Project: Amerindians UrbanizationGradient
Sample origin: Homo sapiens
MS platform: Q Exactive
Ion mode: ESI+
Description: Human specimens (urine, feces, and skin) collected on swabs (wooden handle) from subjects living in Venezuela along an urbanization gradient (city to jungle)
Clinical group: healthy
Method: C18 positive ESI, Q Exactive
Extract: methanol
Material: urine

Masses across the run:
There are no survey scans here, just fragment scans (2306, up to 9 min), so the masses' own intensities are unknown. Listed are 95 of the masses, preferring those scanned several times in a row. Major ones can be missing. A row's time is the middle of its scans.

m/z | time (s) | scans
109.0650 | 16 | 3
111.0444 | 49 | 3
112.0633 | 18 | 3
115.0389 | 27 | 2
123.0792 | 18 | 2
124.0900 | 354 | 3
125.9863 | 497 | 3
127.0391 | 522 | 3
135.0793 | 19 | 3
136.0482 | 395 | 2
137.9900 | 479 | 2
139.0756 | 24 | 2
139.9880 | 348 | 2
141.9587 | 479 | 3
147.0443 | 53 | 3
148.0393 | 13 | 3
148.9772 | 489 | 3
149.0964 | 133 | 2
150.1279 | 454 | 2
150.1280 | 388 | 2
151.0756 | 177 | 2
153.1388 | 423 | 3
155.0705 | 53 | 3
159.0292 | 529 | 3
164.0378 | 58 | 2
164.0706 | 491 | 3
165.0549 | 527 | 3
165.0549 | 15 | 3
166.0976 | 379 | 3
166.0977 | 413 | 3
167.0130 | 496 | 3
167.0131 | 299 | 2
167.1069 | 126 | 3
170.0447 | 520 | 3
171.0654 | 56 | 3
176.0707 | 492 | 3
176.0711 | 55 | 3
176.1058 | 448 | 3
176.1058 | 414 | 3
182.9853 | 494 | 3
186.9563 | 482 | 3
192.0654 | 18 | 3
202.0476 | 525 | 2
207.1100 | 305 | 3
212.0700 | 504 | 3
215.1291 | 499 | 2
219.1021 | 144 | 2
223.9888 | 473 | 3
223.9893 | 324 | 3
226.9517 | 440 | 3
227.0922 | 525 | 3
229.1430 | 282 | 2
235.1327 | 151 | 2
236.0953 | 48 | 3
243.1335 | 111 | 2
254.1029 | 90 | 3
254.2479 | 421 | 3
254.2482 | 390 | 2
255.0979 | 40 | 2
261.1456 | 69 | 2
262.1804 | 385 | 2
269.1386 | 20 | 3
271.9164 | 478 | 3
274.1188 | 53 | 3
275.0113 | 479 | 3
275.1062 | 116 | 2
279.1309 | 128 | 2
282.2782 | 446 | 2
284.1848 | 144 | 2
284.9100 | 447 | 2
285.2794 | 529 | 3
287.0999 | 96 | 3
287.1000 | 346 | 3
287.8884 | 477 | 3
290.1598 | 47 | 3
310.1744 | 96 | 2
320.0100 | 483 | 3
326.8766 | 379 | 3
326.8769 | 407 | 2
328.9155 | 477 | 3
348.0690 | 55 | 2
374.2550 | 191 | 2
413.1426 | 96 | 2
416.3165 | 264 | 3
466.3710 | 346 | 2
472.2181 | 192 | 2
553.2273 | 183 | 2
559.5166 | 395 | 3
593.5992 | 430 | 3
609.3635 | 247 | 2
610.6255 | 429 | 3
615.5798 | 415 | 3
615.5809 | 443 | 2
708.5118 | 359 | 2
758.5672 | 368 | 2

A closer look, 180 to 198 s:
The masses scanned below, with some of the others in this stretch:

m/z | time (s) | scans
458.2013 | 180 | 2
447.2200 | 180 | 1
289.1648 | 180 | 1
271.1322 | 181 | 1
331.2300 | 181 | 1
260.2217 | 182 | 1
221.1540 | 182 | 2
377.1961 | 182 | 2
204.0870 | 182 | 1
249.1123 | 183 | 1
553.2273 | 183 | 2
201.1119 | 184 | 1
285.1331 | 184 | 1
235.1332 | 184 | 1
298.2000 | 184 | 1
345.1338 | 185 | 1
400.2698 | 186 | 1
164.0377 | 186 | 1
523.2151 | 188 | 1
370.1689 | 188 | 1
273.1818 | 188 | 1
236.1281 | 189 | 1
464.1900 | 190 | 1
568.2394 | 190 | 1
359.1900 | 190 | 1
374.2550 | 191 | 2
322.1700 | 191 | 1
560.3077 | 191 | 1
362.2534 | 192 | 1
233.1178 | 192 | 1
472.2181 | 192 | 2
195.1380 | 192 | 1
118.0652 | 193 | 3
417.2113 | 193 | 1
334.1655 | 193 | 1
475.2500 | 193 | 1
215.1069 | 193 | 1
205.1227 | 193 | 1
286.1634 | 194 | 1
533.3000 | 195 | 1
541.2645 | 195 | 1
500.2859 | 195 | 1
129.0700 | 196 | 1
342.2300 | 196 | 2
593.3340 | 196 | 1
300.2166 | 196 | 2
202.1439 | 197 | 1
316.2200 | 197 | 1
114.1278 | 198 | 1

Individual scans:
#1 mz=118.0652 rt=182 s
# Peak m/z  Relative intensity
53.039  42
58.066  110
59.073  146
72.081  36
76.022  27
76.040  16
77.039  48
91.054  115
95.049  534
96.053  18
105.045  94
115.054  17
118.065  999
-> The ion is C8H8N+.

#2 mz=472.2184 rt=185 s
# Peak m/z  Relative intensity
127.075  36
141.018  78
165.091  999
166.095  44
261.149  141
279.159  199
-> [M+NH4]+ of C22H30O10; probably alpha-CEHC glucuronide, Cc1c(C)c2c(c(C)c1OC1OC(C(=O)O)C(O)C(O)C1O)CCC(C)(CCC(=O)O)O2 or a near isomer. (p = 0.86). Likely class: Organooxygen compounds.
Ranked candidates for C22H30O10 [M+NH4]+: alpha-CEHC glucuronide, Cc1c(C)c2c(c(C)c1OC1OC(C(=O)O)C(O)C(O)C1O)CCC(C)(CCC(=O)O)O2 (36%); not listed (64%)
Peaks: 141.018 = C6H5O4+; 165.091 = C10H13O2+; 261.149 = C16H21O3+; 279.159 = C16H23O4+

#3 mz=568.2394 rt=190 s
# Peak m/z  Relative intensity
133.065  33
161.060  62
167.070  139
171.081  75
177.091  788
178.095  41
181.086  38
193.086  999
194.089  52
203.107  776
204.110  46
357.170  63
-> C27H38NO12+; most likely C27H34O12 as [M+NH4]+. No structure assigned. (p = 0.99).
Peaks: 161.060 = C10H9O2+; 167.070 = C9H11O3+; 171.081 = C12H11O+; 177.091 = C11H13O2+; 193.086 = C11H13O3+; 203.107 = C13H15O2+; 357.170 = C21H25O5+

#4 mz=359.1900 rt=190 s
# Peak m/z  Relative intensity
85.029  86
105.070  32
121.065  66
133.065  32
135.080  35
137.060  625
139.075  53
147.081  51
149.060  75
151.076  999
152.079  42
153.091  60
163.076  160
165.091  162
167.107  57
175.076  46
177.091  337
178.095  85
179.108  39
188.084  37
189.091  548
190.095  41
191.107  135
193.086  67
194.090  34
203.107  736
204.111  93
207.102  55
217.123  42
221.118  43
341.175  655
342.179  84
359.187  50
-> Fragments with one fitting formula: 121.065 C8H9O+, 85.029 C4H5O2+. No confident formula. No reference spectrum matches.

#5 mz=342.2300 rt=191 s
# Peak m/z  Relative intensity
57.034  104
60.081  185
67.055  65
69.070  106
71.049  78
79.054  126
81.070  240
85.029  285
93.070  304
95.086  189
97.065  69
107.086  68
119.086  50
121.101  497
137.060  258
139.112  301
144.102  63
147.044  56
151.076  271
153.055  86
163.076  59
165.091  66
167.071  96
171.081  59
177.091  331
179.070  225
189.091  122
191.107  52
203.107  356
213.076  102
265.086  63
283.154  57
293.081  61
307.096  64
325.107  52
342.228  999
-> Fragments with one fitting formula: 139.112 C9H15O+, 121.101 C9H13+, 119.086 C9H11+, 107.086 C8H11+, 97.065 C6H9O+, 95.086 C7H11+, 93.070 C7H9+, 85.029 C4H5O2+, 81.070 C6H9+, 79.054 C6H7+, 71.049 C4H7O+, 69.070 C5H9+, 67.055 C5H7+, 60.081 C3H10N+, 57.034 C3H5O+. No confident formula. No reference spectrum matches.

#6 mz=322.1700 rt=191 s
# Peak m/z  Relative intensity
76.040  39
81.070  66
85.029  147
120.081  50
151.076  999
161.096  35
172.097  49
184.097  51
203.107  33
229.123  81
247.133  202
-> Fragments with one fitting formula: 85.029 C4H5O2+, 81.070 C6H9+. No confident formula. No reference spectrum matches.

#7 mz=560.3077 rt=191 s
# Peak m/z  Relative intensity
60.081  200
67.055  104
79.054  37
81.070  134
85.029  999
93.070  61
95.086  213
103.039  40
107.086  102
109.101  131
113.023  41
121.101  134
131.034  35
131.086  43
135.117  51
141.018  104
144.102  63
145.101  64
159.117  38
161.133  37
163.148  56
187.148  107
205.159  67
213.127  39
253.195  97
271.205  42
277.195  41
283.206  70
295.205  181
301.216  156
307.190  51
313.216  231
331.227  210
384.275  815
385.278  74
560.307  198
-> Ion formula probably C27H46NO11+. This scan alone may not settle the call. (p = 0.86).
Peaks: 67.055 = C5H7+; 81.070 = C6H9+; 85.029 = C4H5O2+; 93.070 = C7H9+; 95.086 = C7H11+; 107.086 = C8H11+; 109.101 = C8H13+; 113.023 = C5H5O3+; 121.101 = C9H13+; 131.086 = C10H11+; 135.117 = C10H15+; 141.018 = C6H5O4+; 145.101 = C11H13+; 163.148 = C12H19+; 187.148 = C14H19+; 205.159 = C14H21O+; 253.195 = C19H25+; 271.205 = C19H27O+; 277.195 = C21H25+; 283.206 = C20H27O+; 295.205 = C21H27O+; 301.216 = C20H29O2+; 307.190 = C18H27O4+; 331.227 = C21H31O3+; 384.275 = C21H38NO5+; 560.307 = C27H46NO11+ precursor

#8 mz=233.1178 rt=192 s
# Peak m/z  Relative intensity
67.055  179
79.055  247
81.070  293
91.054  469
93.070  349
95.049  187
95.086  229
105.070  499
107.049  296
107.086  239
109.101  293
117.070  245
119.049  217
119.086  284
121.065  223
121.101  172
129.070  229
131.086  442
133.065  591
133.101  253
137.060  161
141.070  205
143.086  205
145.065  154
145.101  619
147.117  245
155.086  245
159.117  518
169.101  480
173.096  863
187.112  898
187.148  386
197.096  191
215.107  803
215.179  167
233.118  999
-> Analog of parthenolide (C=C1C(=O)OC2C1CCC(C)=CCCC1(C)OC21); mass difference -16.0313, -CH4. That gives C14H16O3 ([M+H]+). The scaffold is a hypothesis.
Peaks: 67.055 = C5H7+; 79.055 = C6H7+; 81.070 = C6H9+; 91.054 = C7H7+; 93.070 = C7H9+; 95.086 = C7H11+; 105.070 = C8H9+; 107.049 = C7H7O+; 107.086 = C8H11+; 109.101 = C8H13+; 117.070 = C9H9+; 119.086 = C9H11+; 121.065 = C8H9O+; 121.101 = C9H13+; 129.070 = C10H9+; 131.086 = C10H11+; 133.065 = C9H9O+; 133.101 = C10H13+; 137.060 = C8H9O2+ (loss of C6H8O); 141.070 = C11H9+ (loss of C3H8O3); 143.086 = C11H11+ (loss of C3H6O3); 145.065 = C10H9O+ (loss of C4H8O2); 145.101 = C11H13+ (loss of C3H4O3); 147.117 = C11H15+ (loss of C3H2O3); 155.086 = C12H11+ (loss of C2H6O3); 159.117 = C12H15+ (loss of C2H2O3); 169.101 = C13H13+ (loss of CH2O2 + H2O); 173.096 = C12H13O+ (loss of C2H4O2); 187.112 = C13H15O+ (loss of CH2O2); 197.096 = C14H13O+ (loss of 2 H2O); 215.107 = C14H15O2+ (loss of H2O); 233.118 = C14H17O3+ precursor

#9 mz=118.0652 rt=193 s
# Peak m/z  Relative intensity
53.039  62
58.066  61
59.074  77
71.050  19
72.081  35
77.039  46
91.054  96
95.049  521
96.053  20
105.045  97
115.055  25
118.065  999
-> The ion is C8H8N+.

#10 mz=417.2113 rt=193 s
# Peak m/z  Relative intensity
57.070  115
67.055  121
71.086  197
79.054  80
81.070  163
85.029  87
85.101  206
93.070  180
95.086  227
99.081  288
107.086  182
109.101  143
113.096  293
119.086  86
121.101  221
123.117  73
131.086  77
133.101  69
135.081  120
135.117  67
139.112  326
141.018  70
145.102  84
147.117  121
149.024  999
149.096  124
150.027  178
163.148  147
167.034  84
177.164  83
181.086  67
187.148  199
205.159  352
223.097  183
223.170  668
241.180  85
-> C20H33O9+; most likely C20H32O9 as [M+H]+. No structure assigned. (p = 0.78).
Peaks: 57.070 = C4H9+; 67.055 = C5H7+; 71.086 = C5H11+; 79.054 = C6H7+; 81.070 = C6H9+; 85.029 = C4H5O2+; 85.101 = C6H13+; 93.070 = C7H9+; 95.086 = C7H11+; 99.081 = C6H11O+; 107.086 = C8H11+; 109.101 = C8H13+; 113.096 = C7H13O+; 119.086 = C9H11+; 121.101 = C9H13+; 123.117 = C9H15+; 131.086 = C10H11+; 133.101 = C10H13+; 135.081 = C9H11O+; 135.117 = C10H15+; 139.112 = C9H15O+; 141.018 = C6H5O4+; 145.102 = C11H13+; 147.117 = C11H15+; 149.024 = C8H5O3+; 149.096 = C10H13O+; 163.148 = C12H19+; 167.034 = C8H7O4+; 177.164 = C13H21+; 181.086 = C10H13O3+; 187.148 = C14H19+; 205.159 = C14H21O+; 223.097 = C12H15O4+; 223.170 = C14H23O2+; 241.180 = C14H25O3+

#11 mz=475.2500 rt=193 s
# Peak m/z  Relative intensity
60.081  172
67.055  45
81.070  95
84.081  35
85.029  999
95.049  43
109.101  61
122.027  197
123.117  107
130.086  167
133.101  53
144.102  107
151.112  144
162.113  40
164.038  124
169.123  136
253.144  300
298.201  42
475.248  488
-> C22H39N2O7S+; most likely C22H38N2O7S as [M+H]+. No structure assigned. (p = 0.78).
Ranked candidates for C22H38N2O7S [M+H]+: CCCCCC=CC(CC(=O)OC(CC(=O)[O-])C[N+](C)(C)C)SCC(NC(C)=O)C(=O)O (in silico) (11%); CCCCCC=CC(CC(=O)OC(CCC(=O)[O-])[N+](C)(C)C)SCC(NC(C)=O)C(=O)O (in silico) (5%); not listed (84%)
Peaks: 60.081 = C3H10N+; 67.055 = C5H7+; 81.070 = C6H9+; 85.029 = C4H5O2+; 95.049 = C6H7O+; 109.101 = C8H13+; 122.027 = C3H8NO2S+; 123.117 = C9H15+; 130.086 = C6H12NO2+; 133.101 = C10H13+; 144.102 = C7H14NO2+; 151.112 = C10H15O+; 162.113 = C7H16NO3+; 164.038 = C5H10NO3S+; 169.123 = C10H17O2+; 253.144 = C14H21O4+; 298.201 = C16H28NO4+; 475.248 = C22H39N2O7S+ precursor

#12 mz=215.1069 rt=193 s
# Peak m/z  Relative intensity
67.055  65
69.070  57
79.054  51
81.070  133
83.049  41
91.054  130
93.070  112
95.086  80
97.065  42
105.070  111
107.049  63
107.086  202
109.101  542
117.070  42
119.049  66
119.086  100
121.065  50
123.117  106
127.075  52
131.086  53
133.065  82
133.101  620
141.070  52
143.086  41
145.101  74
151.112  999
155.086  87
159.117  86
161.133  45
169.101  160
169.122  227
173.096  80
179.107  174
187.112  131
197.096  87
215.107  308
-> Comes out with scan 8, and together they fit one molecule, C14H16O3, as [M+H]+ there and [M+H-H2O]+ here. The ion is then C14H15O2+.

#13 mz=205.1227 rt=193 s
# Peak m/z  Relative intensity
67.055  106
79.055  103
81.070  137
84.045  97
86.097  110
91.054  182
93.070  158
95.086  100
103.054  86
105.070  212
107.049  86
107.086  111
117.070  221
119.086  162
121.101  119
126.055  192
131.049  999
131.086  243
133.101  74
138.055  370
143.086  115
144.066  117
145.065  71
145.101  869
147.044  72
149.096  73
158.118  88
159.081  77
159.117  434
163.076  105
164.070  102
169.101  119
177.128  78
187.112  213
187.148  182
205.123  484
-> Precursor loses H2O to 187.112, 2 H2O to 169.101, CH2O2 to 159.117, C2H4O2 to 145.101. Fragments with one fitting formula: 159.117 C12H15+, 149.096 C10H13O+, 145.101 C11H13+, 143.086 C11H11+, 133.101 C10H13+, 131.086 C10H11+, 121.101 C9H13+, 119.086 C9H11+, 117.070 C9H9+, 107.086 C8H11+, 105.070 C8H9+, 103.054 C8H7+, 95.086 C7H11+, 93.070 C7H9+, 91.054 C7H7+, 86.097 C5H12N+, 81.070 C6H9+, 79.055 C6H7+, 67.055 C5H7+. No confident formula. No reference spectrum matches.

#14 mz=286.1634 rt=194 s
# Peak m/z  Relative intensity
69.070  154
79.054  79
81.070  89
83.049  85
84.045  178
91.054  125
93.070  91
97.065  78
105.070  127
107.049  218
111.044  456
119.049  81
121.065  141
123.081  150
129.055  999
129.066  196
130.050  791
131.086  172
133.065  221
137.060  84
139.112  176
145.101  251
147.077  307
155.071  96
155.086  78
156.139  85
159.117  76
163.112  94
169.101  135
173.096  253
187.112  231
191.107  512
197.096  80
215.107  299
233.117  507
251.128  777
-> Ion formula probably C14H24NO5+. This scan alone may not settle the call. (p = 0.67).
Peaks: 69.070 = C5H9+; 79.054 = C6H7+; 81.070 = C6H9+; 83.049 = C5H7O+; 91.054 = C7H7+; 93.070 = C7H9+; 97.065 = C6H9O+; 105.070 = C8H9+; 107.049 = C7H7O+; 111.044 = C6H7O2+; 119.049 = C8H7O+; 121.065 = C8H9O+; 123.081 = C8H11O+; 129.055 = C6H9O3+; 131.086 = C10H11+; 133.065 = C9H9O+; 137.060 = C8H9O2+; 139.112 = C9H15O+; 145.101 = C11H13+; 155.071 = C8H11O3+; 155.086 = C12H11+; 156.139 = C9H18NO+; 159.117 = C12H15+; 163.112 = C11H15O+; 169.101 = C13H13+; 173.096 = C12H13O+; 187.112 = C13H15O+; 191.107 = C12H15O2+; 197.096 = C14H13O+; 215.107 = C14H15O2+; 233.117 = C14H17O3+ (loss of 2 H2O + NH3); 251.128 = C14H19O4+ (loss of H2O + NH3)

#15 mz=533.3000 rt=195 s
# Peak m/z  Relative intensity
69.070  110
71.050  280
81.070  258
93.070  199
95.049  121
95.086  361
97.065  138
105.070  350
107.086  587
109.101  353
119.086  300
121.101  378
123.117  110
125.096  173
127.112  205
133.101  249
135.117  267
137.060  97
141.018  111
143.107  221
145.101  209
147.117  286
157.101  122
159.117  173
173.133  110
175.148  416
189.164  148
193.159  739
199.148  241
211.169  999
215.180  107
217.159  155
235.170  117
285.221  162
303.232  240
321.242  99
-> Fragments with one fitting formula: 173.133 C13H17+, 159.117 C12H15+, 157.101 C12H13+, 147.117 C11H15+, 145.101 C11H13+, 143.107 C8H15O2+, 135.117 C10H15+, 133.101 C10H13+, 127.112 C8H15O+, 125.096 C8H13O+, 123.117 C9H15+, 121.101 C9H13+, 119.086 C9H11+, 109.101 C8H13+, 107.086 C8H11+, 105.070 C8H9+, 97.065 C6H9O+, 95.086 C7H11+, 95.049 C6H7O+, 93.070 C7H9+, 81.070 C6H9+, 71.050 C4H7O+, 69.070 C5H9+. No confident formula. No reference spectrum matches.

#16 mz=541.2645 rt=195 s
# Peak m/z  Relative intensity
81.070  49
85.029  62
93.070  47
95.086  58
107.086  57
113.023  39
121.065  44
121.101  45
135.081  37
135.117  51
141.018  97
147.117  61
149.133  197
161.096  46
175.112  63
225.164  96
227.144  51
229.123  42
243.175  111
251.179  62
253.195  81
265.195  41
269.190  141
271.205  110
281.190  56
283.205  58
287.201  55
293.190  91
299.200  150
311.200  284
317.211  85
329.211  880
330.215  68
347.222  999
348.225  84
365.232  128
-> [M+H]+ of C27H40O11; a weak lead is CC12CCC(OC3OC(C(=O)O)C(O)C(O)C3O)CC1CCC1C2C(=O)CC2(C)C1CCC2(O)C(=O)CO or something close to it. (p = 0.52). Likely class: Steroids and steroid derivatives.
Ranked candidates for C27H40O11 [M+H]+: CC12CCC(OC3OC(C(=O)O)C(O)C(O)C3O)CC1CCC1C2C(=O)CC2(C)C1CCC2(O)C(=O)CO (33%); CC12CCC(O)CC1CCC1C2C(=O)CC2(C)C1CCC2(O)C(=O)COC1OC(C(=O)O)C(O)C(O)C1O (23%); not listed (44%)
Peaks: 81.070 = C6H9+; 85.029 = C4H5O2+; 93.070 = C7H9+; 95.086 = C7H11+; 107.086 = C8H11+; 121.065 = C8H9O+; 121.101 = C9H13+; 135.117 = C10H15+; 141.018 = C6H5O4+; 147.117 = C11H15+; 149.133 = C11H17+; 161.096 = C11H13O+; 175.112 = C12H15O+; 225.164 = C17H21+; 227.144 = C16H19O+; 229.123 = C15H17O2+; 243.175 = C17H23O+; 251.179 = C19H23+; 253.195 = C19H25+; 265.195 = C20H25+; 269.190 = C19H25O+; 271.205 = C19H27O+; 281.190 = C20H25O+; 283.205 = C20H27O+; 287.201 = C19H27O2+; 293.190 = C21H25O+; 299.200 = C20H27O2+; 311.200 = C21H27O2+; 317.211 = C20H29O3+; 329.211 = C21H29O3+; 347.222 = C21H31O4+; 365.232 = C21H33O5+

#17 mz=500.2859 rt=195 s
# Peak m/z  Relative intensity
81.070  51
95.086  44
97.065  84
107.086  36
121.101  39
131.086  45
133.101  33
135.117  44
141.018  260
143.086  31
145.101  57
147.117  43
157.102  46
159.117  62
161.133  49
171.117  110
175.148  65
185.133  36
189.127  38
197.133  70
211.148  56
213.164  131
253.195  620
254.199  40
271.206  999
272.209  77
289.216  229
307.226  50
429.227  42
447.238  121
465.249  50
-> [M+NH4]+ of C25H38O9; a weak lead is 11-beta-hydroxyandrosterone-3-glucuronide, CC12CC(O)C3C(CCC4CC(OC5OC(C(=O)O)C(O)C(O)C5O)CCC43C)C1CCC2=O or something close to it. (p = 0.51).
Ranked candidates for C25H38O9 [M+NH4]+: 11-beta-hydroxyandrosterone-3-glucuronide, CC12CC(O)C3C(CCC4CC(OC5OC(C(=O)O)C(O)C(O)C5O)CCC43C)C1CCC2=O (41%); CC12CCC3C(CCC4CC(OC5OC(C(=O)O)C(O)C(O)C5O)CC(O)C43C)C1CCC2=O (7%); not listed (52%)
Peaks: 81.070 = C6H9+; 95.086 = C7H11+; 97.065 = C6H9O+; 131.086 = C10H11+; 135.117 = C10H15+; 141.018 = C6H5O4+; 145.101 = C11H13+; 147.117 = C11H15+; 157.102 = C12H13+; 159.117 = C12H15+; 161.133 = C12H17+; 171.117 = C13H15+; 175.148 = C13H19+; 197.133 = C15H17+; 211.148 = C16H19+; 213.164 = C16H21+; 253.195 = C19H25+; 271.206 = C19H27O+; 289.216 = C19H29O2+; 307.226 = C19H31O3+; 429.227 = C25H33O6+; 447.238 = C25H35O7+ (loss of 2 H2O + NH3); 465.249 = C25H37O8+ (loss of H2O + NH3)

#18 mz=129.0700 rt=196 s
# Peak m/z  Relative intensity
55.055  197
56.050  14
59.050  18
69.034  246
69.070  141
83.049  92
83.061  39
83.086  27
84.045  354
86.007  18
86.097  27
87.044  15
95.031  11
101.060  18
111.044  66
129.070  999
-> Ion formula probably C10H9+.

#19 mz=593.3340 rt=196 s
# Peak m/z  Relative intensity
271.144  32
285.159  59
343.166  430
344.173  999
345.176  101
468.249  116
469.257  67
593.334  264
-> C33H45N4O6+; most likely C33H44N4O6 as [M+H]+. No structure assigned. (p = 0.74). Likely class: Tetrapyrroles and derivatives.
Ranked candidates for C33H44N4O6 [M+H]+: CCC1=C(C)C(Cc2[nH]c(C=C3N=C(CC4NC(=O)C(C)C4CC)C(C)=C3CCC(=O)O)c(CCC(=O)O)c2C)NC1=O (in silico) (16%); not listed (84%)
Peaks: 285.159 = C17H21N2O2+; 343.166 = C19H23N2O4+; 344.173 = C19H24N2O4+•; 468.249 = C26H34N3O5+; 593.334 = C33H45N4O6+ precursor

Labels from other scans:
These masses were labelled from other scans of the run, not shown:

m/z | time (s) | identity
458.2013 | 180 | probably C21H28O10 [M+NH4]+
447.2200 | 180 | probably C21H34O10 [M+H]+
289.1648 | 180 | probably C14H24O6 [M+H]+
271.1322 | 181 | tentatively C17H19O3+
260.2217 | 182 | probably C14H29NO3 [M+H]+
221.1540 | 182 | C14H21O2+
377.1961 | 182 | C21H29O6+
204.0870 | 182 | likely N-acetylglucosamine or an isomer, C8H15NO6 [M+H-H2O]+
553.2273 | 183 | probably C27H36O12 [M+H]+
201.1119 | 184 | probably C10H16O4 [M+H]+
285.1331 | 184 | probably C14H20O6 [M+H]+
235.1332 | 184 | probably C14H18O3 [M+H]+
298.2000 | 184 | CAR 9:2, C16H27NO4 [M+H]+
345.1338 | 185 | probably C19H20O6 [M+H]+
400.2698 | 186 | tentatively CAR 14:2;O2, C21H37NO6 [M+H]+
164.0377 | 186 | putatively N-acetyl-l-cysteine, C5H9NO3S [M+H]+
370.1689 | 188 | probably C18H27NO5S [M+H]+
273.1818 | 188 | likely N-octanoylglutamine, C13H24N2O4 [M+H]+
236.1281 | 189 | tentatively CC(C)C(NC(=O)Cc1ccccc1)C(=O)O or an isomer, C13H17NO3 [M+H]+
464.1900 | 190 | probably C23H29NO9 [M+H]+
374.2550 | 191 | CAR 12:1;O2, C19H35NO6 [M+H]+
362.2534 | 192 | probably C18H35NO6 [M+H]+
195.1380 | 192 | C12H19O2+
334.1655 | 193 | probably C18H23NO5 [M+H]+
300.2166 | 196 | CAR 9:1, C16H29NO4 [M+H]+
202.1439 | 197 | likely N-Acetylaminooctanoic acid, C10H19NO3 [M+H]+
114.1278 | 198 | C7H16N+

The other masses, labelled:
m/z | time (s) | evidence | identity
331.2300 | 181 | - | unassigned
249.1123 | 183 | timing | probably [M+H-2H2O]+ of the molecule that gives 285.1331 (C14H20O6)
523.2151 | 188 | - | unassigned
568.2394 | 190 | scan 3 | probably C27H34O12 [M+NH4]+
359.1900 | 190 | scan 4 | unassigned
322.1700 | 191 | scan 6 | unassigned
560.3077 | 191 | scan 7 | tentatively C27H46NO11+
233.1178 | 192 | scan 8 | probably C14H16O3 [M+H]+
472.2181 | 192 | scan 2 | likely alpha-CEHC glucuronide or an isomer, C22H30O10 [M+NH4]+
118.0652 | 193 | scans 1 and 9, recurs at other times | probably C8H8N+ (perhaps background, or a peak's tail)
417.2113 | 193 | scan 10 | probably C20H32O9 [M+H]+
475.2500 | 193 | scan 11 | probably C22H38N2O7S [M+H]+
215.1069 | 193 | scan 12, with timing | probably [M+H-H2O]+ of the molecule that gives 233.1178 (C14H16O3)
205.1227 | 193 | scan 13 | unassigned
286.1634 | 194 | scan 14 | tentatively C14H24NO5+
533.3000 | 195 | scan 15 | unassigned
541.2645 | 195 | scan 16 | tentatively CC12CCC(OC3OC(C(=O)O)C(O)C(O)C3O)CC1CCC1C2C(=O)CC2(C)C1CCC2(O)C(=O)CO or an isomer, C27H40O11 [M+H]+
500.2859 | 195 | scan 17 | tentatively 11-beta-hydroxyandrosterone-3-glucuronide or an isomer, C25H38O9 [M+NH4]+
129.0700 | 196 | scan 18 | tentatively C10H9+
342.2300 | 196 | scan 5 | unassigned
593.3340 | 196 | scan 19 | probably C33H44N4O6 [M+H]+
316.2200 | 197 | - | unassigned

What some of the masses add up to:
- At 184 s, 2 masses probably come from one molecule, C14H20O6: 285.1331 [M+H]+ and 249.1123 [M+H-2H2O]+.
- At 192 s, 2 masses probably come from one molecule, C14H16O3: 233.1178 [M+H]+ and 215.1069 [M+H-H2O]+.